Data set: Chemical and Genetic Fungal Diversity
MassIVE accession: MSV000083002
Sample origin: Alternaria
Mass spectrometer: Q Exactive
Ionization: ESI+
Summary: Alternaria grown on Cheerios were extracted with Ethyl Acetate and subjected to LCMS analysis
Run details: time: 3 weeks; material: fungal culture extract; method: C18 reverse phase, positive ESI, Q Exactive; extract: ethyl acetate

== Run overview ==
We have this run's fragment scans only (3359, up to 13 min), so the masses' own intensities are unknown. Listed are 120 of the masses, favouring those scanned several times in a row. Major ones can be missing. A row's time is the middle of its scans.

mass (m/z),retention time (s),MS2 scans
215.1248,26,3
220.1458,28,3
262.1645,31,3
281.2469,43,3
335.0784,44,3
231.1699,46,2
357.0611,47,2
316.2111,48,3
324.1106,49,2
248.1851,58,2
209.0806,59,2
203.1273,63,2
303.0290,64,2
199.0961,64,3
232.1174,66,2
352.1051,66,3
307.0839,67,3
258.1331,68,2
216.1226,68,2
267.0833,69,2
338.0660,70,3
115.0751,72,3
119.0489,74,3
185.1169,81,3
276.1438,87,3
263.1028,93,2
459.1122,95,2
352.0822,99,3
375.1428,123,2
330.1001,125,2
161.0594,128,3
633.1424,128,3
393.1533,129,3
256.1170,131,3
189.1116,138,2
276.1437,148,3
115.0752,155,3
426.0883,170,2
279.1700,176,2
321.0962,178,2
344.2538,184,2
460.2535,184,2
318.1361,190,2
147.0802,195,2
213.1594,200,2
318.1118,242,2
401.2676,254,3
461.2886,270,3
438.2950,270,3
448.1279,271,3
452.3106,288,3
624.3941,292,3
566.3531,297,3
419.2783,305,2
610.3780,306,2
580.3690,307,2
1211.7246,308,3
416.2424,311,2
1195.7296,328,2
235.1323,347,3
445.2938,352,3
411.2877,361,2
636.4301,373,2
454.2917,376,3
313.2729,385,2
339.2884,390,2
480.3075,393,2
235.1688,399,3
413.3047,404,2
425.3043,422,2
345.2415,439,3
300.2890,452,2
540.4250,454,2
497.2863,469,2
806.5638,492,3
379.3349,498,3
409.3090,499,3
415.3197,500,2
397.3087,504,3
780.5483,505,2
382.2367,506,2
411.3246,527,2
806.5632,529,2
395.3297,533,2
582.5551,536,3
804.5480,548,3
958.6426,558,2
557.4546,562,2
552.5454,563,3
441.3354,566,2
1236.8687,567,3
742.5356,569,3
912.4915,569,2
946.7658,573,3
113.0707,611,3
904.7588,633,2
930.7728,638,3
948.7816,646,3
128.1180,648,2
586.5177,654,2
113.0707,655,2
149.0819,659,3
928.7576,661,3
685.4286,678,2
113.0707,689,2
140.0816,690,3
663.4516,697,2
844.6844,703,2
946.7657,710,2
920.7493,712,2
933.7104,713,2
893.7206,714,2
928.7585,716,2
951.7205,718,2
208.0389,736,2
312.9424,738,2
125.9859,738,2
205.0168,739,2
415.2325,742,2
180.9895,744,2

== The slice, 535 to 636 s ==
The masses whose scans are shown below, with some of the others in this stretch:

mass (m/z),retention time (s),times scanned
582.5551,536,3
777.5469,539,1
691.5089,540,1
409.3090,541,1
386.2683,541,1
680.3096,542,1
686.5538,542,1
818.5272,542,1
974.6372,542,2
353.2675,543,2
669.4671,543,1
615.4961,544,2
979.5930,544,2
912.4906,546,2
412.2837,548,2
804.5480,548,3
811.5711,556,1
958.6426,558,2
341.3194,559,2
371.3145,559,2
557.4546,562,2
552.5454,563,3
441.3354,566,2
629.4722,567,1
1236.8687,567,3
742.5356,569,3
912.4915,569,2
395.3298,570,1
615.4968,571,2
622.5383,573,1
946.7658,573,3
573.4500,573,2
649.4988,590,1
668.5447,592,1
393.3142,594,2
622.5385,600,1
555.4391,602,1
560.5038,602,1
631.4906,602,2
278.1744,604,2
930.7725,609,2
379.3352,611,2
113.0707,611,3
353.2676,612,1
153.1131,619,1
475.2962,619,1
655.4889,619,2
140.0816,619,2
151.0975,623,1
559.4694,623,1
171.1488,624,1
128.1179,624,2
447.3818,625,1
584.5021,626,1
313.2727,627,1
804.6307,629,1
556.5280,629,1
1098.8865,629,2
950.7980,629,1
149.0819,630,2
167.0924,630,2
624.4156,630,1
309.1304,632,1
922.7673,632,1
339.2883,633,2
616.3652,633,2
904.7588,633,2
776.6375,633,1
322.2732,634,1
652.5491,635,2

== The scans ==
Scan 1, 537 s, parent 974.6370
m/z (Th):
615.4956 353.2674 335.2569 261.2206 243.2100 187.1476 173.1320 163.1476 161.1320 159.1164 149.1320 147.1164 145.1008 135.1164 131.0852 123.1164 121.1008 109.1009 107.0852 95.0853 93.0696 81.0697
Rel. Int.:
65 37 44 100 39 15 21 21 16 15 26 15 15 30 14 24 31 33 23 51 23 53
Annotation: By mass alone: 173.1320 C13H17+, 163.1476 C12H19+, 161.1320 C12H17+, 159.1164 C12H15+, 149.1320 C11H17+, 147.1164 C11H15+, 145.1008 C11H13+, 135.1164 C10H15+, 131.0852 C10H11+, 123.1164 C9H15+, 121.1008 C9H13+, 109.1009 C8H13+, 107.0852 C8H11+, 95.0853 C7H11+, 93.0696 C7H9+, 81.0697 C6H9+. No formula scored well. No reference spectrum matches.

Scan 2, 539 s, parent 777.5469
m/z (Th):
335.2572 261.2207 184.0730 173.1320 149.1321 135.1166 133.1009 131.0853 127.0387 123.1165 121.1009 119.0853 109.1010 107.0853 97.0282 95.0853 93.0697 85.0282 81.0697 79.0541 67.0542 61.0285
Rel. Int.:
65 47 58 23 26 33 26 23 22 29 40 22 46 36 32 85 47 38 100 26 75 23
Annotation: By mass alone: 173.1320 C13H17+, 149.1321 C11H17+, 135.1166 C10H15+, 133.1009 C10H13+, 131.0853 C10H11+, 127.0387 C6H7O3+, 123.1165 C9H15+, 121.1009 C9H13+, 119.0853 C9H11+, 109.1010 C8H13+, 107.0853 C8H11+, 97.0282 C5H5O2+, 95.0853 C7H11+, 93.0697 C7H9+, 85.0282 C4H5O2+, 81.0697 C6H9+, 79.0541 C6H7+, 67.0542 C5H7+, 61.0285 C2H5O2+. No formula scored well. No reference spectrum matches.

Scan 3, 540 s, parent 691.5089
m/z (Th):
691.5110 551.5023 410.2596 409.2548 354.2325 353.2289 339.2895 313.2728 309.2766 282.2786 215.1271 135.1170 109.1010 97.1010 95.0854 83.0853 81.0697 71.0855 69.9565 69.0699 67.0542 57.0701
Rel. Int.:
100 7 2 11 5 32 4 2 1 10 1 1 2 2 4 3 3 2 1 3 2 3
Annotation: By mass alone: 109.1010 C8H13+, 97.1010 C7H13+, 95.0854 C7H11+, 83.0853 C6H11+, 81.0697 C6H9+, 71.0855 C5H11+, 69.0699 C5H9+, 67.0542 C5H7+, 57.0701 C4H9+. No formula scored well. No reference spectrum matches.

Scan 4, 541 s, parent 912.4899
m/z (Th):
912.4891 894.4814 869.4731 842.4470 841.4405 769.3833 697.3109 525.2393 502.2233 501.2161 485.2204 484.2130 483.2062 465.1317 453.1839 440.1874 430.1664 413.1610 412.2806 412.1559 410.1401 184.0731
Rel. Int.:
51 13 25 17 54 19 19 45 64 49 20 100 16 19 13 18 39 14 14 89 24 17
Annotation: Losses from the precursor: H2O to 894.4814. No formula scored well. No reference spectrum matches.

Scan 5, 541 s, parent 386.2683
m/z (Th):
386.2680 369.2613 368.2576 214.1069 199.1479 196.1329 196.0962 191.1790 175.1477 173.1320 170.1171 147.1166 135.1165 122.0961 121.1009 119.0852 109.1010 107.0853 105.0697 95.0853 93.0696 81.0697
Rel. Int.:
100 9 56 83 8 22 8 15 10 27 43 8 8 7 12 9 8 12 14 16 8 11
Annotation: Ion C24H36NO3+, likely [M+H]+ of C24H35NO3; structure open.
Peak formulas, by exact mass: 386.2680: precursor; 368.2576: C24H34NO2+ (loss of H2O); 199.1479: C15H19+ (loss of C9H17NO3); 196.1329: C11H18NO2+ (loss of C13H18O); 196.0962: C10H14NO3+ (loss of C14H22); 191.1790: C14H23+ (loss of C10H13NO3); 175.1477: C13H19+; 173.1320: C13H17+; 170.1171: C9H16NO2+; 147.1166: C11H15+; 135.1165: C10H15+; 122.0961: C8H12N+; 121.1009: C9H13+; 119.0852: C9H11+; 109.1010: C8H13+; 107.0853: C8H11+; 105.0697: C8H9+; 95.0853: C7H11+; 93.0696: C7H9+; 81.0697: C6H9+

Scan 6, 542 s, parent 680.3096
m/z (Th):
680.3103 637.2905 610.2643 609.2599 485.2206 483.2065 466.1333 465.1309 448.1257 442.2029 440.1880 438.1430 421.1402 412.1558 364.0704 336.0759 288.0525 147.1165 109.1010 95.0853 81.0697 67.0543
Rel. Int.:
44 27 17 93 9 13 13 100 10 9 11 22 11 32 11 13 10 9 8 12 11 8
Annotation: By mass alone: 147.1165 C11H15+, 109.1010 C8H13+, 95.0853 C7H11+, 81.0697 C6H9+, 67.0543 C5H7+. No formula scored well. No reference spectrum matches.

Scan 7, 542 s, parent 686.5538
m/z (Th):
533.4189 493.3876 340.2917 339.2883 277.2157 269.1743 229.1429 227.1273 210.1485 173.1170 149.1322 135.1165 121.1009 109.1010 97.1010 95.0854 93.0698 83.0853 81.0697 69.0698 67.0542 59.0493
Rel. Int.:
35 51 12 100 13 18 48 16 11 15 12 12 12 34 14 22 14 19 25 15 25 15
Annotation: Tentative composition C39H76NO8+.
Peak formulas, by exact mass: 339.2883: C21H39O3+; 277.2157: C18H29O2+; 269.1743: C15H25O4+; 229.1429: C12H21O4+; 227.1273: C12H19O4+; 210.1485: C12H20NO2+; 173.1170: C9H17O3+; 149.1322: C11H17+; 135.1165: C10H15+; 121.1009: C9H13+; 109.1010: C8H13+; 97.1010: C7H13+; 95.0854: C7H11+; 93.0698: C7H9+; 83.0853: C6H11+; 81.0697: C6H9+; 69.0698: C5H9+; 67.0542: C5H7+; 59.0493: C3H7O+

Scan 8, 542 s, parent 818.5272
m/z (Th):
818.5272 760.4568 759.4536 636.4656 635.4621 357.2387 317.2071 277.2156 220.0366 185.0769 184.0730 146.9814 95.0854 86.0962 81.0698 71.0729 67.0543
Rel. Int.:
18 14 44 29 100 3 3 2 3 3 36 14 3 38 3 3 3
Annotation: Tentatively the lipid PC 36:5;O (C44H78NO9P, [M+Na]+).
Peak formulas, by exact mass: 818.5272: precursor; 759.4536: C41H69NaO9P+ (loss of C3H9N); 146.9814: C2H5NaO4P+; 86.0962: C5H12N+

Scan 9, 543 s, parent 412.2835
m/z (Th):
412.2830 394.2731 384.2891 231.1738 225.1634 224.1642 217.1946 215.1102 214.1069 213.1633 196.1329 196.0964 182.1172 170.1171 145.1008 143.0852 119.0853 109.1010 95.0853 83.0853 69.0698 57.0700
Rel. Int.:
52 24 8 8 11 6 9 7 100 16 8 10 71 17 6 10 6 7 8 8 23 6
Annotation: Composition C26H38NO3+; not identified further. Class: Prenol lipids.
Peak formulas, by exact mass: 412.2830: precursor; 394.2731: C26H36NO2+ (loss of H2O); 384.2891: C25H38NO2+ (loss of CO); 231.1738: C16H23O+ (loss of C10H15NO2); 225.1634: C17H21+ (loss of C9H17NO3); 224.1642: C13H22NO2+ (loss of C13H16O); 217.1946: C16H25+ (loss of C10H13NO3); 213.1633: C16H21+ (loss of C10H17NO3); 196.1329: C11H18NO2+; 196.0964: C10H14NO3+; 182.1172: C10H16NO2+; 170.1171: C9H16NO2+; 145.1008: C11H13+; 143.0852: C11H11+; 119.0853: C9H11+; 109.1010: C8H13+; 95.0853: C7H11+; 83.0853: C6H11+; 69.0698: C5H9+; 57.0700: C4H9+

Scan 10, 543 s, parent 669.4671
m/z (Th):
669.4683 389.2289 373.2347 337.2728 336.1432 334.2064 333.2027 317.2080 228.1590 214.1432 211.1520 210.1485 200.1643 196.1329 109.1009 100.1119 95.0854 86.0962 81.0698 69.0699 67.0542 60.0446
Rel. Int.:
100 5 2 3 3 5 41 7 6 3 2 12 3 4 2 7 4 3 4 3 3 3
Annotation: Tentative composition C39H66NaO7+.
Peak formulas, by exact mass: 669.4683: precursor; 389.2289: C21H34NaO5+; 373.2347: C21H34NaO4+; 337.2728: C21H37O3+; 333.2027: C18H30NaO4+; 317.2080: C18H30NaO3+; 109.1009: C8H13+; 95.0854: C7H11+; 81.0698: C6H9+; 69.0699: C5H9+; 67.0542: C5H7+

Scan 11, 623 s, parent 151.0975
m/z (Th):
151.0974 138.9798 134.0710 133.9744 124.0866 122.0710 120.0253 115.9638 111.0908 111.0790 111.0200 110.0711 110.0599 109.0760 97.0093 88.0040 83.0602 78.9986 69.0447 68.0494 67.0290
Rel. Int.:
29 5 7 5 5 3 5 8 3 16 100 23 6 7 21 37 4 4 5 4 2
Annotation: Tentative composition C7H11N4+. Some main peaks are unassigned, so the spectrum may be mixed.

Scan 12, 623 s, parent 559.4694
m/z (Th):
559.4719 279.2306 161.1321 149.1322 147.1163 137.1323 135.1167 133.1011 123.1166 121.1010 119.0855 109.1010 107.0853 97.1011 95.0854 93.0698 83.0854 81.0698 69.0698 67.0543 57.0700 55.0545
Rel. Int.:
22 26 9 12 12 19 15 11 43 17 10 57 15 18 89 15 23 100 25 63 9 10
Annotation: Tentative composition C36H63O4+.
Peak formulas, by exact mass: 559.4719: precursor; 279.2306: C18H31O2+; 161.1321: C12H17+; 149.1322: C11H17+; 147.1163: C11H15+; 137.1323: C10H17+; 135.1167: C10H15+; 133.1011: C10H13+; 123.1166: C9H15+; 121.1010: C9H13+; 119.0855: C9H11+; 109.1010: C8H13+; 107.0853: C8H11+; 97.1011: C7H13+; 95.0854: C7H11+; 93.0698: C7H9+; 83.0854: C6H11+; 81.0698: C6H9+; 69.0698: C5H9+; 67.0543: C5H7+; 57.0700: C4H9+; 55.0545: C4H7+

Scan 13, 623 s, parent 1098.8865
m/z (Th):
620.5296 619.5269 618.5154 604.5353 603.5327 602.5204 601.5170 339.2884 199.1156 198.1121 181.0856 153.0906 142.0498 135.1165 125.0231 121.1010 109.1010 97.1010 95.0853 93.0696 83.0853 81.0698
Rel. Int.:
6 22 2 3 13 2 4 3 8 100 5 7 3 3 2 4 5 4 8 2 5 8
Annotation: By mass alone: 109.1010 C8H13+, 95.0853 C7H11+, 83.0853 C6H11+, 81.0698 C6H9+. No formula scored well. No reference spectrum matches.

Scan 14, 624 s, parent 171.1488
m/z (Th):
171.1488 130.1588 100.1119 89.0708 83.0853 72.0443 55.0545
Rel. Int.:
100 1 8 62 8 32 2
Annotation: Ion C9H19N2O+, likely [M+H]+ of C9H18N2O; structure open.
Possible structures for C9H18N2O [M+H]+ (probability): 0.28 3-Cyclohexyl-1,1-dimethylurea, CN(C)C(=O)NC1CCCCC1; 0.72 none of these
Peak formulas, by exact mass: 171.1488: precursor; 100.1119: C6H14N+ (loss of C3H5NO); 89.0708: C3H9N2O+ (loss of C6H10); 83.0853: C6H11+ (loss of C3H8N2O); 72.0443: C3H6NO+ (loss of C6H13N)

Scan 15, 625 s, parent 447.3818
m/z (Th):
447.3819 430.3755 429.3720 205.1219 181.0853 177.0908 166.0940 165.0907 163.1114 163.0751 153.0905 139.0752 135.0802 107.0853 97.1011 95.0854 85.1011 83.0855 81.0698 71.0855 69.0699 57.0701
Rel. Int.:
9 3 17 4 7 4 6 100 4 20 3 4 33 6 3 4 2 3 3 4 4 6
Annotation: Tentatively Tocopherylquinone, CC1=C(C)C(=O)C(CCC(C)(O)CCCC(C)CCCC(C)CCCC(C)C)=C(C)C1=O or a related isomer (C29H50O3, [M+H]+). Class: Prenol lipids.
Peak formulas, by exact mass: 447.3819: precursor; 429.3720: C29H49O2+ (loss of H2O); 205.1219: C13H17O2+; 181.0853: C10H13O3+; 165.0907: C10H13O2+; 163.0751: C10H11O2+; 135.0802: C9H11O+; 107.0853: C8H11+; 95.0854: C7H11+; 71.0855: C5H11+; 69.0699: C5H9+; 57.0701: C4H9+

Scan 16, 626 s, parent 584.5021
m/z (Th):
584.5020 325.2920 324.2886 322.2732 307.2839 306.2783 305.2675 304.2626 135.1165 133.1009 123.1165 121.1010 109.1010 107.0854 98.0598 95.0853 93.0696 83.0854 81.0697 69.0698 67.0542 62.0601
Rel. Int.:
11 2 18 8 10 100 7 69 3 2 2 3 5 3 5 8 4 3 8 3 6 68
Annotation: Ion C38H66NO3+, likely [M+H]+ of C38H65NO3; structure open.
Possible structures for C38H65NO3 [M+H]+ (probability): 0.10 CCC=CCC=CCC=CCCCCCCCC(=O)OCCNC(=O)CCCCCCCC=CCC=CCCCCC (in silico); 0.05 CCC=CCC=CCC=CCCCCCCCC(=O)N(CCO)C(=O)CCCCCCCC=CCC=CCCCCC (in silico); 0.85 none of these
Peak formulas, by exact mass: 584.5020: precursor; 324.2886: C20H38NO2+; 322.2732: C20H36NO2+; 306.2783: C20H36NO+; 304.2626: C20H34NO+; 109.1010: C8H13+; 98.0598: C5H8NO+; 95.0853: C7H11+; 81.0697: C6H9+; 67.0542: C5H7+; 62.0601: C2H8NO+

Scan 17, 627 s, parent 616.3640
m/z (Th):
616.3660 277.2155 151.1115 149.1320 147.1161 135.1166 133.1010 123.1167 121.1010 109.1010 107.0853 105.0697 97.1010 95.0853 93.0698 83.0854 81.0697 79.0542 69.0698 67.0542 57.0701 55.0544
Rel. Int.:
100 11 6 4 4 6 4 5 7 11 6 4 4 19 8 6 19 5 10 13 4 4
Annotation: Ion C30H51N5NaO7+, likely [M+Na]+ of C30H51N5O7; structure open. Another ion of the same compound would help confirm this.
Peak formulas, by exact mass: 616.3660: precursor; 277.2155: C18H29O2+; 151.1115: C10H15O+; 149.1320: C11H17+; 147.1161: C11H15+; 135.1166: C10H15+; 133.1010: C10H13+; 123.1167: C9H15+; 121.1010: C9H13+; 109.1010: C8H13+; 107.0853: C8H11+; 105.0697: C8H9+; 97.1010: C7H13+; 95.0853: C7H11+; 93.0698: C7H9+; 83.0854: C6H11+; 81.0697: C6H9+; 79.0542: C6H7+; 69.0698: C5H9+; 67.0542: C5H7+; 57.0701: C4H9+; 55.0544: C4H7+

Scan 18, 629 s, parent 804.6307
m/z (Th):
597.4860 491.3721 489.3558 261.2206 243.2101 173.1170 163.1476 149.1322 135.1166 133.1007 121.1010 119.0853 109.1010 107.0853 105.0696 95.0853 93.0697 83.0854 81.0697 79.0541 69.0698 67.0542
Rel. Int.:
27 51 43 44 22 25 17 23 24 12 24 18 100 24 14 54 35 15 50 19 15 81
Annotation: Tentative composition C48H86NO8+.
Peak formulas, by exact mass: 597.4860: C39H65O4+; 491.3721: C30H51O5+; 489.3558: C30H49O5+; 261.2206: C18H29O+; 243.2101: C18H27+; 173.1170: C9H17O3+; 163.1476: C12H19+; 149.1322: C11H17+; 135.1166: C10H15+; 133.1007: C10H13+; 121.1010: C9H13+; 119.0853: C9H11+; 109.1010: C8H13+; 107.0853: C8H11+; 105.0696: C8H9+; 95.0853: C7H11+; 93.0697: C7H9+; 83.0854: C6H11+; 81.0697: C6H9+; 79.0541: C6H7+; 69.0698: C5H9+; 67.0542: C5H7+

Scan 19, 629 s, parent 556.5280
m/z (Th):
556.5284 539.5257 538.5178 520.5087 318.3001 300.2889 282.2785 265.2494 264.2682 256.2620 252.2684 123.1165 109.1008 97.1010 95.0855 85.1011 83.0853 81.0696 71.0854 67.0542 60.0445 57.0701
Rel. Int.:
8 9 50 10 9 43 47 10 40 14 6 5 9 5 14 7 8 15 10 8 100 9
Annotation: Likely the lipid Cer 34:0;O3 (C34H69NO4, [M+H]+).
Peak formulas, by exact mass: 556.5284: precursor; 538.5178: C34H68NO3+ (loss of H2O); 520.5087: C34H66NO2+ (loss of 2 H2O); 318.3001: C18H40NO3+; 300.2889: C18H38NO2+; 282.2785: C18H36NO+; 264.2682: C18H34N+; 256.2620: C16H34NO+; 252.2684: C17H34N+; 123.1165: C9H15+; 109.1008: C8H13+; 97.1010: C7H13+; 95.0855: C7H11+; 85.1011: C6H13+; 83.0853: C6H11+; 81.0696: C6H9+; 71.0854: C5H11+; 67.0542: C5H7+; 60.0445: C2H6NO+; 57.0701: C4H9+

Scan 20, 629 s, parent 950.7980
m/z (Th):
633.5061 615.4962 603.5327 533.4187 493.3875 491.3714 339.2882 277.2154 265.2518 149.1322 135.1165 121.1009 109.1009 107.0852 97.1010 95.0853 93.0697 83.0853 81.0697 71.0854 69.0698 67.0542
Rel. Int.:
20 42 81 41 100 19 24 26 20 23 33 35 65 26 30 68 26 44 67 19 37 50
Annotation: Tentative composition C57H108NO9+.
Peak formulas, by exact mass: 633.5061: C39H69O6+; 603.5327: C39H71O4+; 533.4187: C33H57O5+; 493.3875: C30H53O5+; 491.3714: C30H51O5+; 339.2882: C21H39O3+; 277.2154: C18H29O2+; 265.2518: C18H33O+; 149.1322: C11H17+; 135.1165: C10H15+; 121.1009: C9H13+; 109.1009: C8H13+; 107.0852: C8H11+; 97.1010: C7H13+; 95.0853: C7H11+; 93.0697: C7H9+; 83.0853: C6H11+; 81.0697: C6H9+; 71.0854: C5H11+; 69.0698: C5H9+; 67.0542: C5H7+

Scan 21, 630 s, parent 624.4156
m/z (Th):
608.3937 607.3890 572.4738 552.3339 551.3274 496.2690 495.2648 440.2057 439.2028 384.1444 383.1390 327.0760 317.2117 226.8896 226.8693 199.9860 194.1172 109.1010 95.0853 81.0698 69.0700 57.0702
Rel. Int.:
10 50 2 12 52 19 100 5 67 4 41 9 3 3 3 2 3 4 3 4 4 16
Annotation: Tentative composition C38H59NO4P+.
Possible structures for C38H55O4P [M+NH4]+ (probability): 0.17 CC(C)(C)c1ccc(OP(=O)(Oc2ccc(C(C)(C)C)cc2C(C)(C)C)Oc2ccc(C(C)(C)C)cc2C(C)(C)C)cc1 (in silico); 0.83 none of these
Peak formulas, by exact mass: 607.3890: C38H56O4P+ (loss of NH3); 552.3339: C34H49O4P+•; 551.3274: C34H48O4P+ (loss of C4H11N); 495.2648: C30H40O4P+ (loss of C8H19N); 439.2028: C26H32O4P+ (loss of C12H27N); 383.1390: C22H24O4P+; 81.0698: C6H9+; 57.0702: C4H9+

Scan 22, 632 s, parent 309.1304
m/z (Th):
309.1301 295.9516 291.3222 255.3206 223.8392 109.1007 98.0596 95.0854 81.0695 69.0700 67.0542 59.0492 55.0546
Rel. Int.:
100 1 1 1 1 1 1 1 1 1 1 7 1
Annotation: Tentative composition C14H22NaO6+. A better scan would help confirm this.
Peak formulas, by exact mass: 309.1301: precursor; 109.1007: C8H13+; 95.0854: C7H11+; 81.0695: C6H9+; 69.0700: C5H9+; 67.0542: C5H7+; 59.0492: C3H7O+; 55.0546: C4H7+

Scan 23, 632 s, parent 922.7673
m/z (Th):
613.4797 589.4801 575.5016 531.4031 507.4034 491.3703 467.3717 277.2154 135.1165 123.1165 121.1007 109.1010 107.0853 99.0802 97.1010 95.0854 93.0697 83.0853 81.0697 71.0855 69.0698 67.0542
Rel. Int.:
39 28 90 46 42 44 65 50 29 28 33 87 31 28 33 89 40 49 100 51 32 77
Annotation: Tentative composition C55H104NO9+.
Peak formulas, by exact mass: 589.4801: C37H65O5+; 575.5016: C37H67O4+; 507.4034: C31H55O5+; 491.3703: C30H51O5+; 467.3717: C28H51O5+; 277.2154: C18H29O2+; 135.1165: C10H15+; 123.1165: C9H15+; 121.1007: C9H13+; 109.1010: C8H13+; 107.0853: C8H11+; 99.0802: C6H11O+; 97.1010: C7H13+; 95.0854: C7H11+; 93.0697: C7H9+; 83.0853: C6H11+; 81.0697: C6H9+; 71.0855: C5H11+; 69.0698: C5H9+; 67.0542: C5H7+

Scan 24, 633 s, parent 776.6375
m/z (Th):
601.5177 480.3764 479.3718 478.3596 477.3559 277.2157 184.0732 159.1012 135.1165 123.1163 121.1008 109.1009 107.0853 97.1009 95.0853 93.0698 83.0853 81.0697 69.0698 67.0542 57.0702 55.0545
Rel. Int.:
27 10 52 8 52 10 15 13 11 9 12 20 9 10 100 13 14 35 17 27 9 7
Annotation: Tentative composition C47H86NO7+.
Peak formulas, by exact mass: 601.5177: C39H69O4+ (loss of C8H17NO3); 479.3718: C29H51O5+; 477.3559: C29H49O5+; 277.2157: C18H29O2+; 159.1012: C8H15O3+; 135.1165: C10H15+; 123.1163: C9H15+; 121.1008: C9H13+; 109.1009: C8H13+; 107.0853: C8H11+; 97.1009: C7H13+; 95.0853: C7H11+; 93.0698: C7H9+; 83.0853: C6H11+; 81.0697: C6H9+; 69.0698: C5H9+; 67.0542: C5H7+; 57.0702: C4H9+; 55.0545: C4H7+

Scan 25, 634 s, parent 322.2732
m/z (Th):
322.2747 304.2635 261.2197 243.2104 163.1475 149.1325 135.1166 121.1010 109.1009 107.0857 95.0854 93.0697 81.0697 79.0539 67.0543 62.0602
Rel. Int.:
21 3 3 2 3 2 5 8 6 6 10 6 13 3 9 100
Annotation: Tentatively the lipid NAE 18:3 (C20H35NO2, [M+H]+).
Peak formulas, by exact mass: 322.2747: precursor; 135.1166: C10H15+ (loss of C10H21NO2); 121.1010: C9H13+; 109.1009: C8H13+; 107.0857: C8H11+; 95.0854: C7H11+; 93.0697: C7H9+; 81.0697: C6H9+; 67.0543: C5H7+; 62.0602: C2H8NO+

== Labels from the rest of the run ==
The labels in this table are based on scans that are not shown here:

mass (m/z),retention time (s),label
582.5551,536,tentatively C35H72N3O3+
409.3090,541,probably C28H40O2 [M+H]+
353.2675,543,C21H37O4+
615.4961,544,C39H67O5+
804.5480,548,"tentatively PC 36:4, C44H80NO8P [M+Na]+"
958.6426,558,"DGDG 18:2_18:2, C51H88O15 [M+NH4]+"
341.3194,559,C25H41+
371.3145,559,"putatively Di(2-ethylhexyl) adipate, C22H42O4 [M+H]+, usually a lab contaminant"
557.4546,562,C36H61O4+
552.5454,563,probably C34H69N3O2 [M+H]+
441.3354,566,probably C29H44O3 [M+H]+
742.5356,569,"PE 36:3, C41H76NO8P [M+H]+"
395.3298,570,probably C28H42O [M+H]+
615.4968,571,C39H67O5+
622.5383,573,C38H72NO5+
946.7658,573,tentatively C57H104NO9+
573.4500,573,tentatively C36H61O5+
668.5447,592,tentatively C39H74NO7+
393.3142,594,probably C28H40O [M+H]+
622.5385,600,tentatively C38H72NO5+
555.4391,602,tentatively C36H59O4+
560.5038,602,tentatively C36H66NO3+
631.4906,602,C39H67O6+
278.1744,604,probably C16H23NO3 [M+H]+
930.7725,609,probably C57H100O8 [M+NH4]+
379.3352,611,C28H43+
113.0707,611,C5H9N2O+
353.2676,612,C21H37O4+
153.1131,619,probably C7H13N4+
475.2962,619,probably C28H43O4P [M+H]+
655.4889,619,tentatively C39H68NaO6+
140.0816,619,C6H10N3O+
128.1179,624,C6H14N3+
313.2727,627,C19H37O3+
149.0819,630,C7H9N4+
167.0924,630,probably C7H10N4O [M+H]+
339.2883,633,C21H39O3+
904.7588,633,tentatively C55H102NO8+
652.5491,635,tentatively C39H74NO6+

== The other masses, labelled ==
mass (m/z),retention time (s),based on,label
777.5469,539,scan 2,unlabelled
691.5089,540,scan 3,unlabelled
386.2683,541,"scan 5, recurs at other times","probably C24H35NO3 [M+H]+ (perhaps background, or a peak's tail)"
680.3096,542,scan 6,unlabelled
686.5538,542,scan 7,tentatively C39H76NO8+
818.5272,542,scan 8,"tentatively PC 36:5;O, C44H78NO9P [M+Na]+"
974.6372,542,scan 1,unlabelled
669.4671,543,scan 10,tentatively C39H66NaO7+
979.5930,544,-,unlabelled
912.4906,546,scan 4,unlabelled
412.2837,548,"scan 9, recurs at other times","C26H38NO3+ (perhaps background, or a peak's tail)"
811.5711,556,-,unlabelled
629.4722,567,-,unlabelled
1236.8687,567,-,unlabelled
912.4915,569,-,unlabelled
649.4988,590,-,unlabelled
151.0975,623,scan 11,tentatively C7H11N4+ (the spectrum may be mixed)
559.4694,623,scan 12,tentatively C36H63O4+
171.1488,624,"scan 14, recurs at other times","probably C9H18N2O [M+H]+ (perhaps background, or a peak's tail)"
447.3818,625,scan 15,"tentatively Tocopherylquinone or an isomer, C29H50O3 [M+H]+"
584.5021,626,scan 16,probably C38H65NO3 [M+H]+
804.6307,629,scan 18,tentatively C48H86NO8+
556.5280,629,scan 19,"likely Cer 34:0;O3, C34H69NO4 [M+H]+"
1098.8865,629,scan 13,unlabelled
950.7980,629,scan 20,tentatively C57H108NO9+
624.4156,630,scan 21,tentatively C38H59NO4P+
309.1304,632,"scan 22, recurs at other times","tentatively C14H22NaO6+ (perhaps background, or a peak's tail)"
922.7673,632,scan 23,tentatively C55H104NO9+
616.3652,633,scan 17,probably C30H51N5O7 [M+Na]+
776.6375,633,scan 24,tentatively C47H86NO7+
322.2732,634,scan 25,"tentatively NAE 18:3, C20H35NO2 [M+H]+"